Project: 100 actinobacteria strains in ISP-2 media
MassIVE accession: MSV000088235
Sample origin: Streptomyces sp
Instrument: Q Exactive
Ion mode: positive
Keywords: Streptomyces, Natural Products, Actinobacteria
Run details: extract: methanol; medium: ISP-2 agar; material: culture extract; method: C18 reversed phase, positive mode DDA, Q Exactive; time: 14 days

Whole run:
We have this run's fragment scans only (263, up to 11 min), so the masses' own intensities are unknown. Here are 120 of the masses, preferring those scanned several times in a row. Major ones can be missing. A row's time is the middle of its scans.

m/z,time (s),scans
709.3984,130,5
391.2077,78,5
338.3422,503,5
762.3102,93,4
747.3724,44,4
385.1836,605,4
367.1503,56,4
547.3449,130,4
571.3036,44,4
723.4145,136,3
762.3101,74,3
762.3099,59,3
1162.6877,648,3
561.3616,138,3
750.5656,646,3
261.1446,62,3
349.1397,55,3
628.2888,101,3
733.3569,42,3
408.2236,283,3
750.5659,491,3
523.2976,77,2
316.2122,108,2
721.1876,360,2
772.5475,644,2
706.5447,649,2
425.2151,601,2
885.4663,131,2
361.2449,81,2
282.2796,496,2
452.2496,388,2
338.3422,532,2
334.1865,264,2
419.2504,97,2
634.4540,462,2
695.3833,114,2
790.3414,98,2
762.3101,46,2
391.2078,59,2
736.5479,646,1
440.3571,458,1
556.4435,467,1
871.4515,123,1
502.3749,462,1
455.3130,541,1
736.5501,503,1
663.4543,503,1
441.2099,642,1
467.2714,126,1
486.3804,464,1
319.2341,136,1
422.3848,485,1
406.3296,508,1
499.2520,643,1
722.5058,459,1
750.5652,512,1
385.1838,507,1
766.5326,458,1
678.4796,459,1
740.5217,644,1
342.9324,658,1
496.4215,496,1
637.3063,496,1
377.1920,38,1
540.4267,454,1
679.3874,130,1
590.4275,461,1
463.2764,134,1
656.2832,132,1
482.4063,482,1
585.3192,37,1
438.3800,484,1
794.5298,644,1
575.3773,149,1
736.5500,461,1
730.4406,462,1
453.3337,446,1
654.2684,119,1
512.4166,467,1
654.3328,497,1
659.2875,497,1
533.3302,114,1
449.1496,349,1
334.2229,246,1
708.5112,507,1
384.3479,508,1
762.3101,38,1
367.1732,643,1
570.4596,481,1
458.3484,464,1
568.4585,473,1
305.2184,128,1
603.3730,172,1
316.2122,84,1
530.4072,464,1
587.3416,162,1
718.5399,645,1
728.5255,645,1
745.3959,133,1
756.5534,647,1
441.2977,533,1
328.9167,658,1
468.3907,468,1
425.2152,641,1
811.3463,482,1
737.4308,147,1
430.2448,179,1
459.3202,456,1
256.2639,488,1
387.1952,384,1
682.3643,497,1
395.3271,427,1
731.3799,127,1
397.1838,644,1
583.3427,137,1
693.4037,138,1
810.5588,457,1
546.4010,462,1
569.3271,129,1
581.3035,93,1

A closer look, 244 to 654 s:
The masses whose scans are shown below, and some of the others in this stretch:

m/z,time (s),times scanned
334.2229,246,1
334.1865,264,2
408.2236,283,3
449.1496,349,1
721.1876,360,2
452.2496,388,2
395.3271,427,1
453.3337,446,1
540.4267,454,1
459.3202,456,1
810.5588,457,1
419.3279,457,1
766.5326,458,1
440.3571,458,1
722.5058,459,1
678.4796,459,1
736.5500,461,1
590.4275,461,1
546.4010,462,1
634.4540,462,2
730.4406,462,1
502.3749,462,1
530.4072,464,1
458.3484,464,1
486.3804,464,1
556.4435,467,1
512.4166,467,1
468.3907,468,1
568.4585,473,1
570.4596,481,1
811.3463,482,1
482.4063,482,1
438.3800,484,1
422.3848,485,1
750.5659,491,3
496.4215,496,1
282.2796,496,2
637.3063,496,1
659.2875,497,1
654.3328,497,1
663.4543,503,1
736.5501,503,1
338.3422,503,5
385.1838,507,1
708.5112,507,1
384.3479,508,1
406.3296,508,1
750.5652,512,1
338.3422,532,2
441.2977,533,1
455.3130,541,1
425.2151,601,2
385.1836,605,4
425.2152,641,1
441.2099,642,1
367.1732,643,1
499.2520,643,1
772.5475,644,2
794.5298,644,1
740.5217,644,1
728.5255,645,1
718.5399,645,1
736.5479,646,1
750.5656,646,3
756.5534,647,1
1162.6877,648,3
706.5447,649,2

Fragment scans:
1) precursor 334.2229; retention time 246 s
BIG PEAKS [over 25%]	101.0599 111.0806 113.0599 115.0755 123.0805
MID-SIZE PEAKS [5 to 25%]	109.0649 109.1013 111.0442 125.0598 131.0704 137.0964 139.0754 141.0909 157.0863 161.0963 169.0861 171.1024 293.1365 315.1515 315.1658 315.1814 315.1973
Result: Ion C16H32NO6+, likely [M+NH4]+ of C16H28O6; structure open.
Fragment ions: 171.1024: C9H15O3+ loss of C7H17NO3 | 169.0861: C9H13O3+ | 161.0963: C11H13O+ | 157.0863: C8H13O3+ loss of C8H19NO3 | 141.0909: C8H13O2+ loss of C8H19NO4 | 139.0754: C8H11O2+ | 137.0964: C9H13O+ | 131.0704: C6H11O3+ | 125.0598: C7H9O2+ | 123.0805: C8H11O+ | 115.0755: C6H11O2+ | 113.0599: C6H9O2+ | 111.0806: C7H11O+ | 111.0442: C6H7O2+ | 109.1013: C8H13+ | 109.0649: C7H9O+ | 101.0599: C5H9O2+

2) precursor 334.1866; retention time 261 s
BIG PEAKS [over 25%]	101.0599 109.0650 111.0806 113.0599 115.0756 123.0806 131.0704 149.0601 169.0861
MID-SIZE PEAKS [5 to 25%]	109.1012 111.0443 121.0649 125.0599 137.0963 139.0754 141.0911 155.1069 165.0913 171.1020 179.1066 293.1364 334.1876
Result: Ion C15H28NO7+, likely [M+NH4]+ of C15H24O7; structure open.
Fragment ions: 334.1876: precursor | 179.1066: C11H15O2+ | 171.1020: C9H15O3+ loss of C6H13NO4 | 169.0861: C9H13O3+ loss of C6H15NO4 | 165.0913: C10H13O2+ | 155.1069: C9H15O2+ loss of C6H13NO5 | 149.0601: C9H9O2+ | 141.0911: C8H13O2+ loss of C7H15NO5 | 139.0754: C8H11O2+ loss of C7H17NO5 | 137.0963: C9H13O+ loss of C6H15NO6 | 131.0704: C6H11O3+ | 125.0599: C7H9O2+ | 123.0806: C8H11O+ | 121.0649: C8H9O+ | 115.0756: C6H11O2+ | 113.0599: C6H9O2+ | 111.0806: C7H11O+ | 111.0443: C6H7O2+ | 109.1012: C8H13+ | 109.0650: C7H9O+ | 101.0599: C5H9O2+

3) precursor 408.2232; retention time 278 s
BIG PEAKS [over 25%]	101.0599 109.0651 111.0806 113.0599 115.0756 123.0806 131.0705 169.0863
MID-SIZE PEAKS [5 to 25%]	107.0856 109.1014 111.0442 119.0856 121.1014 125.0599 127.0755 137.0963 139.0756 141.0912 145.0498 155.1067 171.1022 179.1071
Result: Ion C18H34NO9+, likely [M+NH4]+ of C18H30O9; structure open.
Fragment ions: 179.1071: C11H15O2+ | 171.1022: C9H15O3+ | 169.0863: C9H13O3+ | 155.1067: C9H15O2+ | 145.0498: C6H9O4+ | 141.0912: C8H13O2+ | 139.0756: C8H11O2+ | 137.0963: C9H13O+ | 131.0705: C6H11O3+ | 127.0755: C7H11O2+ | 125.0599: C7H9O2+ | 123.0806: C8H11O+ | 121.1014: C9H13+ | 119.0856: C9H11+ | 115.0756: C6H11O2+ | 113.0599: C6H9O2+ | 111.0806: C7H11O+ | 111.0442: C6H7O2+ | 109.1014: C8H13+ | 109.0651: C7H9O+ | 107.0856: C8H11+ | 101.0599: C5H9O2+

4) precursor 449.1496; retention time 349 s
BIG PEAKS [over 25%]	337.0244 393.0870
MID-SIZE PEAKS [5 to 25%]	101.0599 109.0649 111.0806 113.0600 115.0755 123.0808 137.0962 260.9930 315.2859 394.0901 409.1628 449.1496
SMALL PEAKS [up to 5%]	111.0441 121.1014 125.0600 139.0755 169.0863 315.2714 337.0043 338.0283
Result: Mass differences fit C4H8 to 393.0870. Low-mass fragments fit 137.0962 C9H13O+, 123.0808 C8H11O+, 115.0755 C6H11O2+, 113.0600 C6H9O2+, 111.0806 C7H11O+, 109.0649 C7H9O+, 101.0599 C5H9O2+. Formula candidates: C28H21N2O4+, score 0.10; C20H25N4O6S+, score 0.08.

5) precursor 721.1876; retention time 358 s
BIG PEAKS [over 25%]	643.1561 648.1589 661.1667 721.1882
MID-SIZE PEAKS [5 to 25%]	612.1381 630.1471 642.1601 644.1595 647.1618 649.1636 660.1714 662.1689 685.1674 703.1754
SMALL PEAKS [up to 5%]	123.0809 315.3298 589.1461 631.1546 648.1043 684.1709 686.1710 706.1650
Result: Mass differences fit 2 H2O to 685.1674, C2H4O2 to 661.1667. Formula candidates: C35H33N2O15+, score 0.72. If right, neutral C35H32N2O15, [M+H]+. Assuming C35H33N2O15+: assigned product ions: 703.1754 C35H31N2O14+, 685.1674 C35H29N2O13+, 661.1667 C33H29N2O13+, 660.1714 C34H30NO13+, 643.1561 C33H27N2O12+, 642.1601 C34H28NO12+, 631.1546 C32H27N2O12+, 630.1471 C29H28NO15+, 589.1461 C30H25N2O11+, 123.0809 C8H11O+.

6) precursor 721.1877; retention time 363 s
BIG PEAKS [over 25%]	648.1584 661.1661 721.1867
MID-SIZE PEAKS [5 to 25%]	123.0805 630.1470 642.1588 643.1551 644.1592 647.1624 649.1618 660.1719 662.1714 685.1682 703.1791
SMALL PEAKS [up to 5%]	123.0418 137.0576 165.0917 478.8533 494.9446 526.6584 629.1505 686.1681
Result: Formula only (level 4): C25H30F2N8O15, [M+H]+.
Fragment ions: 721.1867: precursor | 703.1791: C25H29F2N8O14+ loss of H2O | 686.1681: C25H29FN7O15+ loss of H2FN | 685.1682: C25H27F2N8O13+ loss of 2 H2O | 661.1661: C23H27F2N8O13+ loss of C2H4O2 | 660.1719: C24H28F2N7O13+ loss of CH3NO2 | 648.1584: C24H28F2N5O14+ loss of CH3N3O | 642.1588: C24H26F2N7O12+ loss of CH5NO3 | 123.0805: C8H11O+

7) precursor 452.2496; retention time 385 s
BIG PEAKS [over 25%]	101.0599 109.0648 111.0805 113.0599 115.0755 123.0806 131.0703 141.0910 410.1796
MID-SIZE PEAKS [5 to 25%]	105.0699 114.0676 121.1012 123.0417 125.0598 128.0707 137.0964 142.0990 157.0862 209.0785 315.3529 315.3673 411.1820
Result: Tentative composition C20H38NO10+.
Fragment ions: 157.0862: C8H13O3+ | 141.0910: C8H13O2+ | 137.0964: C9H13O+ | 131.0703: C6H11O3+ | 125.0598: C7H9O2+ | 123.0806: C8H11O+ | 121.1012: C9H13+ | 115.0755: C6H11O2+ | 113.0599: C6H9O2+ | 111.0805: C7H11O+ | 109.0648: C7H9O+ | 105.0699: C8H9+ | 101.0599: C5H9O2+

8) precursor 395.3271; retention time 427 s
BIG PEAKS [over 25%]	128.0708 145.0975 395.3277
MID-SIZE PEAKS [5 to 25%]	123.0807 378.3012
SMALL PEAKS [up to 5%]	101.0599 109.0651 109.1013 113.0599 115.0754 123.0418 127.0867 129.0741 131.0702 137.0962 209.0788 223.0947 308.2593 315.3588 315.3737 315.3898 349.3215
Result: Ion C23H43N2O3+, likely [M+H]+ of C23H42N2O3; structure open.
Fragment ions: 395.3277: precursor | 378.3012: C23H40NO3+ loss of NH3 | 349.3215: C22H41N2O+ loss of CH2O2 | 308.2593: C19H34NO2+ loss of C4H9NO | 145.0975: C6H13N2O2+ | 128.0708: C6H10NO2+ | 127.0867: C6H11N2O+ | 123.0807: C8H11O+ | 113.0599: C6H9O2+ | 109.0651: C7H9O+

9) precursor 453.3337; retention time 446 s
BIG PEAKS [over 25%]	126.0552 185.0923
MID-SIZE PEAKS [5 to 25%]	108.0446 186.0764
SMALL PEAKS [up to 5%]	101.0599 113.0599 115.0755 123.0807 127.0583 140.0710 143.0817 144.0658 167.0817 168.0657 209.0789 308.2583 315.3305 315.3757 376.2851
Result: Low-mass fragments fit 126.0552 C6H8NO2+, 108.0446 C6H6NO+. Formula candidates: C25H45N2O5+, score 0.28.

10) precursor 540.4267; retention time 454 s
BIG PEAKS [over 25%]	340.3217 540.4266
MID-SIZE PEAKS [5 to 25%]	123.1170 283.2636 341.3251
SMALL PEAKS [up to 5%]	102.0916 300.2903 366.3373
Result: Ion C31H58NO6+, likely [M+H]+ of C31H57NO6; structure open. Likely class: Fatty Acyls.
Structure candidates for C31H57NO6 [M+H]+, most likely first: CCCCCCCCCCCCCCCC(=O)OCCN1C(C)(C)CC(OC(=O)CCC(=O)O)CC1(C)C (in silico) (0.23) | something else (0.77)
Fragment ions: 540.4266: precursor | 340.3217: C21H42NO2+ | 283.2636: C18H35O2+ | 123.1170: C9H15+

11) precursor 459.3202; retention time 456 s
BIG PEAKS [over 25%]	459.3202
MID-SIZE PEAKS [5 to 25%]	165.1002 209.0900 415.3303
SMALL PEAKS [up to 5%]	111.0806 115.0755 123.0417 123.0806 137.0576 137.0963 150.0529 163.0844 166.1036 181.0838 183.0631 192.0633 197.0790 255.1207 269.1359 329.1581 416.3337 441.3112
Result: Mass differences fit CO2 to 415.3303. Low-mass fragments fit 123.0806 C8H11O+.

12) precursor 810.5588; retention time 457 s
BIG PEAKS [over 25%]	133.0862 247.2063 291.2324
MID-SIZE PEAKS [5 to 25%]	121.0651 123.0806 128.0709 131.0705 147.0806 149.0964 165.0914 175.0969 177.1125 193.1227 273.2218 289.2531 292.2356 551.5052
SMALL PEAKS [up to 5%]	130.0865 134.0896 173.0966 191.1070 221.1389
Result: Tentatively CCCCCCCCCc1ccc(OCCOCCOCCOCCOCCOCCOCCOCCOCCOCCOCCOCCOCCO)cc1 or a related isomer (C41H76O14, [M+NH4]+). Likely class: Phenol ethers.
Structure candidates for C41H76O14 [M+NH4]+, most likely first: CCCCCCCCCc1ccc(OCCOCCOCCOCCOCCOCCOCCOCCOCCOCCOCCOCCOCCO)cc1 (0.38) | CCC(C)CCC(CC)c1ccc(OCCOCCOCCOCCOCCOCCOCCOCCOCCOCCOCCOCCOCCO)cc1 (0.06) | CCCCCCC(C)(C)c1ccc(OCCOCCOCCOCCOCCOCCOCCOCCOCCOCCOCCOCCOCCO)cc1 (0.05) | CCCCCC(C)(CC)c1ccc(OCCOCCOCCOCCOCCOCCOCCOCCOCCOCCOCCOCCOCCO)cc1 (0.04) | something else (0.47)
Fragment ions: 551.5052: C35H67O4+ | 291.2324: C19H31O2+ | 289.2531: C20H33O+ | 273.2218: C19H29O+ | 247.2063: C17H27O+ | 221.1389: C10H21O5+ | 193.1227: C12H17O2+ | 191.1070: C12H15O2+ | 177.1125: C8H17O4+ | 175.0969: C8H15O4+ | 173.0966: C12H13O+ | 165.0914: C10H13O2+ | 149.0964: C10H13O+ | 147.0806: C10H11O+ | 133.0862: C6H13O3+ | 131.0705: C6H11O3+ | 123.0806: C8H11O+ | 121.0651: C8H9O+

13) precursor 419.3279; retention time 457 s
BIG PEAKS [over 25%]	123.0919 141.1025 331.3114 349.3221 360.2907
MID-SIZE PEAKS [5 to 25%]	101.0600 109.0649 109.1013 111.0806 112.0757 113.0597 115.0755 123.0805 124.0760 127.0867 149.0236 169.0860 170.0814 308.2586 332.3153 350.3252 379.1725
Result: Tentative composition C25H43N2O3+.
Fragment ions: 360.2907: C23H38NO2+ loss of C2H5NO | 349.3221: C22H41N2O+ loss of C3H2O2 | 331.3114: C22H39N2+ loss of C3H4O3 | 308.2586: C19H34NO2+ loss of C6H9NO | 170.0814: C8H12NO3+ | 169.0860: C9H13O3+ | 149.0236: C8H5O3+ | 141.1025: C7H13N2O+ | 127.0867: C6H11N2O+ | 124.0760: C7H10NO+ | 123.0919: C7H11N2+ | 123.0805: C8H11O+ | 115.0755: C6H11O2+ | 113.0597: C6H9O2+ | 112.0757: C6H10NO+ | 111.0806: C7H11O+ | 109.1013: C8H13+ | 109.0649: C7H9O+ | 101.0600: C5H9O2+

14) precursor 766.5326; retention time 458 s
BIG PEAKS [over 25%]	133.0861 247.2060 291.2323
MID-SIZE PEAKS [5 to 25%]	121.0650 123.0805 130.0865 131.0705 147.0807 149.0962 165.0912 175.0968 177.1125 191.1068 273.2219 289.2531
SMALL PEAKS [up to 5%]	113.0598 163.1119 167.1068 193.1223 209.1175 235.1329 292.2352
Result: Tentatively CCCCCCCCCc1ccc(OCCOCCOCCOCCOCCOCCOCCOCCOCCOCCOCCOCCO)cc1 or a related isomer (C39H72O13, [M+NH4]+). Likely class: Phenol ethers.
Structure candidates for C39H72O13 [M+NH4]+, most likely first: CCCCCCCCCc1ccc(OCCOCCOCCOCCOCCOCCOCCOCCOCCOCCOCCOCCO)cc1 (0.36) | CCC(C)CCC(CC)c1ccc(OCCOCCOCCOCCOCCOCCOCCOCCOCCOCCOCCOCCO)cc1 (0.04) | CCCCCCC(C)(C)c1ccc(OCCOCCOCCOCCOCCOCCOCCOCCOCCOCCOCCOCCO)cc1 (0.03) | something else (0.57)
Fragment ions: 291.2323: C19H31O2+ | 289.2531: C20H33O+ | 273.2219: C19H29O+ | 247.2060: C17H27O+ | 193.1223: C12H17O2+ | 191.1068: C12H15O2+ | 177.1125: C8H17O4+ | 175.0968: C8H15O4+ | 165.0912: C10H13O2+ | 149.0962: C10H13O+ | 147.0807: C10H11O+ | 133.0861: C6H13O3+ | 131.0705: C6H11O3+ | 123.0805: C8H11O+ | 121.0650: C8H9O+

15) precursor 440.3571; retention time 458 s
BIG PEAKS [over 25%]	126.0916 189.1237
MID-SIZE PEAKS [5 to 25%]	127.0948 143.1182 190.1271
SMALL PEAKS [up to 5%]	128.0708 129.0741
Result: Low-mass fragments fit 143.1182 C7H15N2O+, 126.0916 C7H12NO+.

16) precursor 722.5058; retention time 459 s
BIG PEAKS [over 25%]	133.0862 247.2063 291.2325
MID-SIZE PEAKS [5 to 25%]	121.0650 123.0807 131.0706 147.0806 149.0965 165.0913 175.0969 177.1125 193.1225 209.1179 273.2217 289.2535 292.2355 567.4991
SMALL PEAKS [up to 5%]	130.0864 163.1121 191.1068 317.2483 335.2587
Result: Tentatively CCCCCCCCCc1ccc(OCCOCCOCCOCCOCCOCCOCCOCCOCCOCCOCCO)cc1 or a related isomer (C37H68O12, [M+NH4]+). Likely class: Phenol ethers.
Structure candidates for C37H68O12 [M+NH4]+, most likely first: CCCCCCCCCc1ccc(OCCOCCOCCOCCOCCOCCOCCOCCOCCOCCOCCO)cc1 (0.39) | CCCCCCC(C)(C)c1ccc(OCCOCCOCCOCCOCCOCCOCCOCCOCCOCCOCCO)cc1 (0.05) | CCC(C)CCC(CC)c1ccc(OCCOCCOCCOCCOCCOCCOCCOCCOCCOCCOCCO)cc1 (0.05) | CCCCCC(C)(CC)c1ccc(OCCOCCOCCOCCOCCOCCOCCOCCOCCOCCOCCO)cc1 (0.04) | something else (0.47)
Fragment ions: 567.4991: C35H67O5+ loss of C2H5NO7 | 335.2587: C21H35O3+ | 291.2325: C19H31O2+ | 289.2535: C20H33O+ | 273.2217: C19H29O+ | 247.2063: C17H27O+ | 209.1179: C12H17O3+ | 193.1225: C12H17O2+ | 177.1125: C8H17O4+ | 175.0969: C8H15O4+ | 165.0913: C10H13O2+ | 149.0965: C10H13O+ | 147.0806: C10H11O+ | 133.0862: C6H13O3+ | 131.0706: C6H11O3+ | 123.0807: C8H11O+ | 121.0650: C8H9O+

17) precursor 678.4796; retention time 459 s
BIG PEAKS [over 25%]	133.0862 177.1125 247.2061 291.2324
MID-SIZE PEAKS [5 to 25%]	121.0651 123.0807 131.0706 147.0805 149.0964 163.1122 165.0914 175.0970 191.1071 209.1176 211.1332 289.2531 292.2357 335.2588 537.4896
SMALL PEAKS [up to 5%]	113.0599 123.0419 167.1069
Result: Tentatively CCCCCCCCCc1ccc(OCCOCCOCCOCCOCCOCCOCCOCCOCCOCCO)cc1 or a related isomer (C35H64O11, [M+NH4]+). Likely class: Phenol ethers.
Structure candidates for C35H64O11 [M+NH4]+, most likely first: CCCCCCCCCc1ccc(OCCOCCOCCOCCOCCOCCOCCOCCOCCOCCO)cc1 (0.20) | CCCCCC(C)(CC)c1ccc(OCCOCCOCCOCCOCCOCCOCCOCCOCCOCCO)cc1 (0.03) | something else (0.77)
Fragment ions: 537.4896: C34H65O4+ loss of CH3NO7 | 335.2588: C21H35O3+ | 291.2324: C19H31O2+ | 289.2531: C20H33O+ | 247.2061: C17H27O+ | 211.1332: C12H19O3+ | 209.1176: C12H17O3+ | 191.1071: C12H15O2+ | 177.1125: C8H17O4+ | 175.0970: C8H15O4+ | 165.0914: C10H13O2+ | 163.1122: C11H15O+ | 149.0964: C10H13O+ | 147.0805: C10H11O+ | 133.0862: C6H13O3+ | 131.0706: C6H11O3+ | 123.0807: C8H11O+ | 121.0651: C8H9O+ | 113.0599: C6H9O2+

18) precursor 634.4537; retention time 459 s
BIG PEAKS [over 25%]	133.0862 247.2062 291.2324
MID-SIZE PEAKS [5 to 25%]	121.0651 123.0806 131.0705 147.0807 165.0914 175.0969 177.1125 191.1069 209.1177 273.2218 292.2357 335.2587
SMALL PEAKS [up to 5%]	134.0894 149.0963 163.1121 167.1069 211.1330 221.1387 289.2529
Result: [M+NH4]+ of C33H60O10; best candidate, uncertain: Nonoxynol-9, CCCCCCCCCc1ccc(OCCOCCOCCOCCOCCOCCOCCOCCOCCO)cc1. Likely class: Phenol ethers.
Structure candidates for C33H60O10 [M+NH4]+, most likely first: Nonoxynol-9, CCCCCCCCCc1ccc(OCCOCCOCCOCCOCCOCCOCCOCCOCCO)cc1 (0.64) | CCC(C)CC(C)(CC)c1ccc(OCCOCCOCCOCCOCCOCCOCCOCCOCCO)cc1 (0.06) | CCC(C)CCC(CC)c1ccc(OCCOCCOCCOCCOCCOCCOCCOCCOCCO)cc1 (0.05) | CCCCCCC(C)(C)c1ccc(OCCOCCOCCOCCOCCOCCOCCOCCOCCO)cc1 (0.04) | something else (0.21)
Fragment ions: 335.2587: C21H35O3+ | 291.2324: C19H31O2+ | 273.2218: C19H29O+ | 247.2062: C17H27O+ | 221.1387: C10H21O5+ | 211.1330: C12H19O3+ | 209.1177: C12H17O3+ | 191.1069: C12H15O2+ | 177.1125: C8H17O4+ | 175.0969: C8H15O4+ | 165.0914: C10H13O2+ | 149.0963: C10H13O+ | 147.0807: C10H11O+ | 133.0862: C6H13O3+ | 131.0705: C6H11O3+ | 123.0806: C8H11O+ | 121.0651: C8H9O+

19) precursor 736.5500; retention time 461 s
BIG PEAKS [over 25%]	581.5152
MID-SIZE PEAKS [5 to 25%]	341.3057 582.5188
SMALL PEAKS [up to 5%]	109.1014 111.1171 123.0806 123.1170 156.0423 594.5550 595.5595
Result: Tentative composition C39H79NO9P+. Likely class: Glycerophospholipids.
Fragment ions: 581.5152: C36H69O5+ loss of C3H10NO4P | 341.3057: C21H41O3+ | 111.1171: C8H15+ | 109.1014: C8H13+

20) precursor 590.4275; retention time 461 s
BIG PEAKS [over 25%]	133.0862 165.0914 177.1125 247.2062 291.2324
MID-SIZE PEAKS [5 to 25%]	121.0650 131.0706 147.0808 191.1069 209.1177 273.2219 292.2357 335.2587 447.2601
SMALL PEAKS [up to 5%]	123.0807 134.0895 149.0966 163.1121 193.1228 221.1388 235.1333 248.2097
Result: Tentatively CCCCCCCCCc1ccc(OCCOCCOCCOCCOCCOCCOCCOCCO)cc1 or a related isomer (C31H56O9, [M+NH4]+).
Structure candidates for C31H56O9 [M+NH4]+, most likely first: CCCCCCCCCc1ccc(OCCOCCOCCOCCOCCOCCOCCOCCO)cc1 (0.32) | CCCCCCC(C)(C)c1ccc(OCCOCCOCCOCCOCCOCCOCCOCCO)cc1 (0.06) | CCC(C)CCC(CC)c1ccc(OCCOCCOCCOCCOCCOCCOCCOCCO)cc1 (0.04) | CCCCC(CCCC)c1ccc(OCCOCCOCCOCCOCCOCCOCCOCCO)cc1 (0.04) | CCCCCC(C)(CC)c1ccc(OCCOCCOCCOCCOCCOCCOCCOCCO)cc1 (0.03) | something else (0.51)
Fragment ions: 447.2601: C22H39O9+ loss of C9H21N | 291.2324: C19H31O2+ | 273.2219: C19H29O+ | 247.2062: C17H27O+ | 209.1177: C12H17O3+ | 191.1069: C12H15O2+ | 165.0914: C10H13O2+ | 147.0808: C10H11O+ | 131.0706: C6H11O3+ | 123.0807: C8H11O+ | 121.0650: C8H9O+

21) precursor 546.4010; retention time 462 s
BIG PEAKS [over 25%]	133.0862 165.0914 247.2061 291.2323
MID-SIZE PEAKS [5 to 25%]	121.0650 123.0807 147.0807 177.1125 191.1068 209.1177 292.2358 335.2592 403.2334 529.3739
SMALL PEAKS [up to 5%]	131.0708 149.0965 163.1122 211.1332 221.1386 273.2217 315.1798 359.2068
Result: Tentatively CCCCCCCCCc1ccc(OCCOCCOCCOCCOCCOCCOCCO)cc1 or a related isomer (C29H52O8, [M+NH4]+).
Structure candidates for C29H52O8 [M+NH4]+, most likely first: CCCCCCCCCc1ccc(OCCOCCOCCOCCOCCOCCOCCO)cc1 (0.21) | CCCCCCC(C)(C)c1ccc(OCCOCCOCCOCCOCCOCCOCCO)cc1 (0.17) | something else (0.62)
Fragment ions: 529.3739: C29H53O8+ loss of NH3 | 403.2334: C20H35O8+ loss of C9H21N | 359.2068: C18H31O7+ loss of C11H25NO | 315.1798: C16H27O6+ | 291.2323: C19H31O2+ | 247.2061: C17H27O+ | 209.1177: C12H17O3+ | 191.1068: C12H15O2+ | 165.0914: C10H13O2+ | 147.0807: C10H11O+ | 131.0708: C6H11O3+ | 123.0807: C8H11O+ | 121.0650: C8H9O+

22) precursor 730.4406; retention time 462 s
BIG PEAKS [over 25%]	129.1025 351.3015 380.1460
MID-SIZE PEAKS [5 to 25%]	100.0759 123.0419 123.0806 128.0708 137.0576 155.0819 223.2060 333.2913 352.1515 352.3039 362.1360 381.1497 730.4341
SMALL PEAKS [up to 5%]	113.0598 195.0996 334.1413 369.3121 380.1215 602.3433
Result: Ion C38H60N5O9+, likely [M+H]+ of C38H59N5O9; structure open.
Fragment ions: 730.4341: precursor | 602.3433: C32H48N3O8+ loss of C6H12N2O | 380.1460: C17H22N3O7+ | 351.3015: C21H39N2O2+ | 333.2913: C21H37N2O+ | 223.2060: C15H27O+ | 155.0819: C7H11N2O2+ | 129.1025: C6H13N2O+ | 128.0708: C6H10NO2+ | 123.0806: C8H11O+ | 113.0598: C6H9O2+ | 100.0759: C5H10NO+

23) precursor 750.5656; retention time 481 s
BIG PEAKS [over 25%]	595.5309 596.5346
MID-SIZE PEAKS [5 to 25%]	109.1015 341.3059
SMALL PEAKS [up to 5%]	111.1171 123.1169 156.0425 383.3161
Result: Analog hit: PC 30:0 | [M+H]+ | delta +44.0262 | +C2H4O. That gives C40H80NO9P ([M+H]+). Treat the relationship as a lead only.
Fragment ions: 595.5309: C37H71O5+ loss of C3H10NO4P | 156.0425: C3H11NO4P+ | 123.1169: C9H15+ | 111.1171: C8H15+ | 109.1015: C8H13+

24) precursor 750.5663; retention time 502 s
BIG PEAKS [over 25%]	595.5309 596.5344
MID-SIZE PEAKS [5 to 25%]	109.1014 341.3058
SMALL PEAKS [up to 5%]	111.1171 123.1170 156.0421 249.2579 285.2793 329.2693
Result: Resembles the [M+H]+ spectrum of PC 30:0 (m/z 706.5381); the precursor differs by +C2H4O. Formula C40H80NO9P, [M+H]+. The formula is firmer than the structure.
Fragment ions: 595.5309: C37H71O5+ loss of C3H10NO4P | 156.0421: C3H11NO4P+ | 123.1170: C9H15+ | 111.1171: C8H15+ | 109.1014: C8H13+

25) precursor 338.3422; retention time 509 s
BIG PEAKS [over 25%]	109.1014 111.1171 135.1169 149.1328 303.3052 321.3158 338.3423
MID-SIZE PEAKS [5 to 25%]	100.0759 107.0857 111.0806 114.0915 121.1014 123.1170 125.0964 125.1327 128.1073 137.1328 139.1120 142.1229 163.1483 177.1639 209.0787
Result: Tentative: FA 22:1 amide (C22H43NO, [M+H]+). Belongs to fatty acid amide.
Fragment ions: 338.3423: precursor | 321.3158: C22H41O+ loss of NH3 | 303.3052: C22H39+ loss of H2O + NH3 | 177.1639: C13H21+ | 163.1483: C12H19+ | 149.1328: C11H17+ | 142.1229: C8H16NO+ loss of C14H28 | 139.1120: C9H15O+ loss of C13H29N | 137.1328: C10H17+ | 135.1169: C10H15+ | 128.1073: C7H14NO+ | 125.1327: C9H17+ | 123.1170: C9H15+ | 121.1014: C9H13+ | 114.0915: C6H12NO+ | 111.1171: C8H15+ | 109.1014: C8H13+

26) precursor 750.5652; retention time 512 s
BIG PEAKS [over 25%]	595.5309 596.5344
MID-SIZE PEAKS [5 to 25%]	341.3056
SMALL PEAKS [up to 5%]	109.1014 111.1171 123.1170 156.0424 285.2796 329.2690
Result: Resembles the [M+H]+ spectrum of PC 30:0 (m/z 706.5381); the precursor differs by +C2H4O. That gives C40H80NO9P ([M+H]+). The link is tentative.
Fragment ions: 595.5309: C37H71O5+ loss of C3H10NO4P | 156.0424: C3H11NO4P+ | 123.1170: C9H15+ | 111.1171: C8H15+ | 109.1014: C8H13+

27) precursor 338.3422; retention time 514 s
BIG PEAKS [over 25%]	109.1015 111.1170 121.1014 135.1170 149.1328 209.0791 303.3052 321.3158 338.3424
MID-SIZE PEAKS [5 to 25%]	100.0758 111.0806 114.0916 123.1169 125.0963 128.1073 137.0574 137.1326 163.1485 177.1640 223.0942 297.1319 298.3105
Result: C22H43NO, [M+H]+: FA 22:1 amide or an isomer (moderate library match). (fatty acid amide).
Fragment ions: 338.3424: precursor | 321.3158: C22H41O+ loss of NH3 | 303.3052: C22H39+ loss of H2O + NH3 | 177.1640: C13H21+ | 163.1485: C12H19+ | 149.1328: C11H17+ | 137.1326: C10H17+ | 135.1170: C10H15+ | 128.1073: C7H14NO+ | 125.0963: C8H13O+ | 123.1169: C9H15+ | 121.1014: C9H13+ | 114.0916: C6H12NO+ | 111.1170: C8H15+ | 109.1015: C8H13+ | 100.0758: C5H10NO+

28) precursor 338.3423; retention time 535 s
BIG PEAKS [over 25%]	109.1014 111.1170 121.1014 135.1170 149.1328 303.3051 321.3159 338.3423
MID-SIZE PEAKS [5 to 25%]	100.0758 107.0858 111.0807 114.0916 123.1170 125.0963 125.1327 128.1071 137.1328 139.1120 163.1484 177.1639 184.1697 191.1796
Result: Ion C22H44NO+, likely [M+H]+ of C22H43NO; structure open. Likely class: Fatty Acyls.
Fragment ions: 338.3423: precursor | 321.3159: C22H41O+ loss of NH3 | 303.3051: C22H39+ loss of H2O + NH3 | 184.1697: C11H22NO+ loss of C11H22 | 177.1639: C13H21+ | 163.1484: C12H19+ | 149.1328: C11H17+ | 139.1120: C9H15O+ loss of C13H29N | 137.1328: C10H17+ | 135.1170: C10H15+ | 128.1071: C7H14NO+ | 125.1327: C9H17+ | 125.0963: C8H13O+ | 123.1170: C9H15+ | 121.1014: C9H13+ | 114.0916: C6H12NO+ | 111.1170: C8H15+ | 111.0807: C7H11O+ | 109.1014: C8H13+ | 107.0858: C8H11+ | 100.0758: C5H10NO+

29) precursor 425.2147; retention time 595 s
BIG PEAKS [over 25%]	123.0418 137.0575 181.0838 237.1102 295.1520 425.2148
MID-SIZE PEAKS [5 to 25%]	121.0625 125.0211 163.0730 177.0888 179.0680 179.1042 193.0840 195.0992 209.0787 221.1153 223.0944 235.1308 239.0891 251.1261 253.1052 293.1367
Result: Ion C20H34NaO8+, likely [M+Na]+ of C20H34O8; structure open.
Fragment ions: 425.2148: precursor | 295.1520: C14H24NaO5+ loss of C6H10O3 | 293.1367: C14H22NaO5+ loss of C6H12O3 | 253.1052: C11H18NaO5+ loss of C9H16O3 | 251.1261: C12H20NaO4+ loss of C8H14O4 | 239.0891: C10H16NaO5+ loss of C10H18O3 | 237.1102: C11H18NaO4+ loss of C9H16O4 | 235.1308: C12H20NaO3+ loss of C8H14O5 | 223.0944: C10H16NaO4+ | 221.1153: C11H18NaO3+ | 209.0787: C9H14NaO4+ | 195.0992: C9H16NaO3+ | 193.0840: C9H14NaO3+ | 181.0838: C8H14NaO3+ | 179.1042: C9H16NaO2+ | 179.0680: C8H12NaO3+ | 177.0888: C9H14NaO2+ | 163.0730: C8H12NaO2+ | 137.0575: C6H10NaO2+ | 125.0211: C4H6NaO3+ | 123.0418: C5H8NaO2+ | 121.0625: C6H10NaO+

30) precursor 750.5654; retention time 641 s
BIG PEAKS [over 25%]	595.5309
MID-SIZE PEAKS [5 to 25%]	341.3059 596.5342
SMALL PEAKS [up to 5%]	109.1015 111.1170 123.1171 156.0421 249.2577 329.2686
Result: Level 3: related to PC 30:0, with +C2H4O (+44.0262 Da). Formula C40H80NO9P, [M+H]+. The formula is firmer than the structure.
Fragment ions: 595.5309: C37H71O5+ loss of C3H10NO4P | 156.0421: C3H11NO4P+ | 123.1171: C9H15+ | 111.1170: C8H15+ | 109.1015: C8H13+

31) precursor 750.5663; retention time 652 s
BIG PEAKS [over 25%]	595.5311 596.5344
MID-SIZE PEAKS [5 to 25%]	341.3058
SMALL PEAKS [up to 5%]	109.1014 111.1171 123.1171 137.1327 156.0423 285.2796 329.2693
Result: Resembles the [M+H]+ spectrum of PC 30:0 (m/z 706.5381); the precursor differs by +C2H4O. That gives C40H80NO9P ([M+H]+). Treat the relationship as a lead only.
Fragment ions: 595.5311: C37H71O5+ loss of C3H10NO4P | 156.0423: C3H11NO4P+ | 137.1327: C10H17+ | 123.1171: C9H15+ | 111.1171: C8H15+ | 109.1014: C8H13+

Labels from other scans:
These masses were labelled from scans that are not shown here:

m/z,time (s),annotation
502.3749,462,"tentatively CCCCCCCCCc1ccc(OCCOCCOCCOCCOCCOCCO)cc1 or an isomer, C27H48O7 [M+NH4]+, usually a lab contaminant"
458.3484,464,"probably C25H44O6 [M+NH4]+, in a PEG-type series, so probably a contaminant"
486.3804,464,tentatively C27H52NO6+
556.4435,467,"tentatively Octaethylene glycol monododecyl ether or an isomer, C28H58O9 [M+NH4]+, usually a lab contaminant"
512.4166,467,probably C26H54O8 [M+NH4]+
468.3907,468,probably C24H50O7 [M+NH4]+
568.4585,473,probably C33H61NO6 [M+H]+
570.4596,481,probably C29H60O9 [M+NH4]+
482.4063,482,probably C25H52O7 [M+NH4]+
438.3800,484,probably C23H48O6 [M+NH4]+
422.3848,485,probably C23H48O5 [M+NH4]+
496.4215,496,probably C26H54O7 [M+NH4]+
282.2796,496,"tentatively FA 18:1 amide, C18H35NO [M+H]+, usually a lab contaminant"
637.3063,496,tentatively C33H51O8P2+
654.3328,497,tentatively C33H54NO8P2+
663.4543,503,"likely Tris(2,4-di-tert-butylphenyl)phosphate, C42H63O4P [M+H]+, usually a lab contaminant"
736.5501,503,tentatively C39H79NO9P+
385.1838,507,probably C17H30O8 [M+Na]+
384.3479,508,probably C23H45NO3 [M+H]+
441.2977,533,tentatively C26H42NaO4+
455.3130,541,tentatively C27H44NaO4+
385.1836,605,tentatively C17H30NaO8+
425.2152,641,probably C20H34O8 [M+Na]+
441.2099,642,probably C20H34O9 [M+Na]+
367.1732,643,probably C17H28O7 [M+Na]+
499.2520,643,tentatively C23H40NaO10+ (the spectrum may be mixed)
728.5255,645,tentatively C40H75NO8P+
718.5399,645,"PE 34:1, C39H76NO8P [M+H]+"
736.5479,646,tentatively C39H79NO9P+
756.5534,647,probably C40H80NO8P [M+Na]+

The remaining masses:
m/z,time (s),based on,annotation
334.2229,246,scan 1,probably C16H28O6 [M+NH4]+
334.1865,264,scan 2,probably C15H24O7 [M+NH4]+
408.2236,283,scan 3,probably C18H30O9 [M+NH4]+
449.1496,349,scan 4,unknown
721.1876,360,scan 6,probably C25H30F2N8O15 [M+H]+
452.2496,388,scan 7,tentatively C20H38NO10+
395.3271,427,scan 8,probably C23H42N2O3 [M+H]+
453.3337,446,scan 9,unknown
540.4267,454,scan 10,probably C31H57NO6 [M+H]+
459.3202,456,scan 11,unknown
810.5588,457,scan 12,"tentatively CCCCCCCCCc1ccc(OCCOCCOCCOCCOCCOCCOCCOCCOCCOCCOCCOCCOCCO)cc1 or an isomer, C41H76O14 [M+NH4]+, usually a lab contaminant"
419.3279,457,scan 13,tentatively C25H43N2O3+
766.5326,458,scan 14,"tentatively CCCCCCCCCc1ccc(OCCOCCOCCOCCOCCOCCOCCOCCOCCOCCOCCOCCO)cc1 or an isomer, C39H72O13 [M+NH4]+, usually a lab contaminant"
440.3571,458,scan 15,unknown
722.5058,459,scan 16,"tentatively CCCCCCCCCc1ccc(OCCOCCOCCOCCOCCOCCOCCOCCOCCOCCOCCO)cc1 or an isomer, C37H68O12 [M+NH4]+, usually a lab contaminant"
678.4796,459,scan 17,"tentatively CCCCCCCCCc1ccc(OCCOCCOCCOCCOCCOCCOCCOCCOCCOCCO)cc1 or an isomer, C35H64O11 [M+NH4]+, usually a lab contaminant"
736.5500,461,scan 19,tentatively C39H79NO9P+
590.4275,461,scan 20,"tentatively CCCCCCCCCc1ccc(OCCOCCOCCOCCOCCOCCOCCOCCO)cc1 or an isomer, C31H56O9 [M+NH4]+, usually a lab contaminant"
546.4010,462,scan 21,"tentatively CCCCCCCCCc1ccc(OCCOCCOCCOCCOCCOCCOCCO)cc1 or an isomer, C29H52O8 [M+NH4]+, usually a lab contaminant"
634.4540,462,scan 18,"tentatively Nonoxynol-9, C33H60O10 [M+NH4]+, usually a lab contaminant"
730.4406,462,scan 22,probably C38H59N5O9 [M+H]+
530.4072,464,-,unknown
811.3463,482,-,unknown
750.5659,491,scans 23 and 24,probably C40H80NO9P [M+H]+
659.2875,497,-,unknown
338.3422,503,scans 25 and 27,"tentatively FA 22:1 amide or an isomer, C22H43NO [M+H]+, usually a lab contaminant"
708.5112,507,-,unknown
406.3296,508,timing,probably [M+Na]+ of the molecule that gives 384.3479 (C23H45NO3)
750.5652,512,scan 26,probably C40H80NO9P [M+H]+
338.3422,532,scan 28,probably C22H43NO [M+H]+
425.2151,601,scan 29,probably C20H34O8 [M+Na]+
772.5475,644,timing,probably [M+Na]+ of the molecule that gives 750.5656 (C40H80NO9P)
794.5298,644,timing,probably [M+2Na-H]+ of the molecule that gives 750.5656 (C40H80NO9P)
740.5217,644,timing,probably [M+Na]+ of the molecule that gives 718.5399 (PE 34:1)
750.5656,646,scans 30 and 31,probably C40H80NO9P [M+H]+
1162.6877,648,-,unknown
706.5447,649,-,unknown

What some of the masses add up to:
- At 508 s, 2 masses probably come from one molecule, C23H45NO3: 384.3479 [M+H]+ and 406.3296 [M+Na]+.
- At 645 s, 2 masses probably come from one molecule, PE 34:1 (C39H76NO8P): 718.5399 [M+H]+ and 740.5217 [M+Na]+.
- At 646 s, 3 masses probably come from one molecule, C40H80NO9P: 750.5656 [M+H]+, 772.5475 [M+Na]+ and 794.5298 [M+2Na-H]+.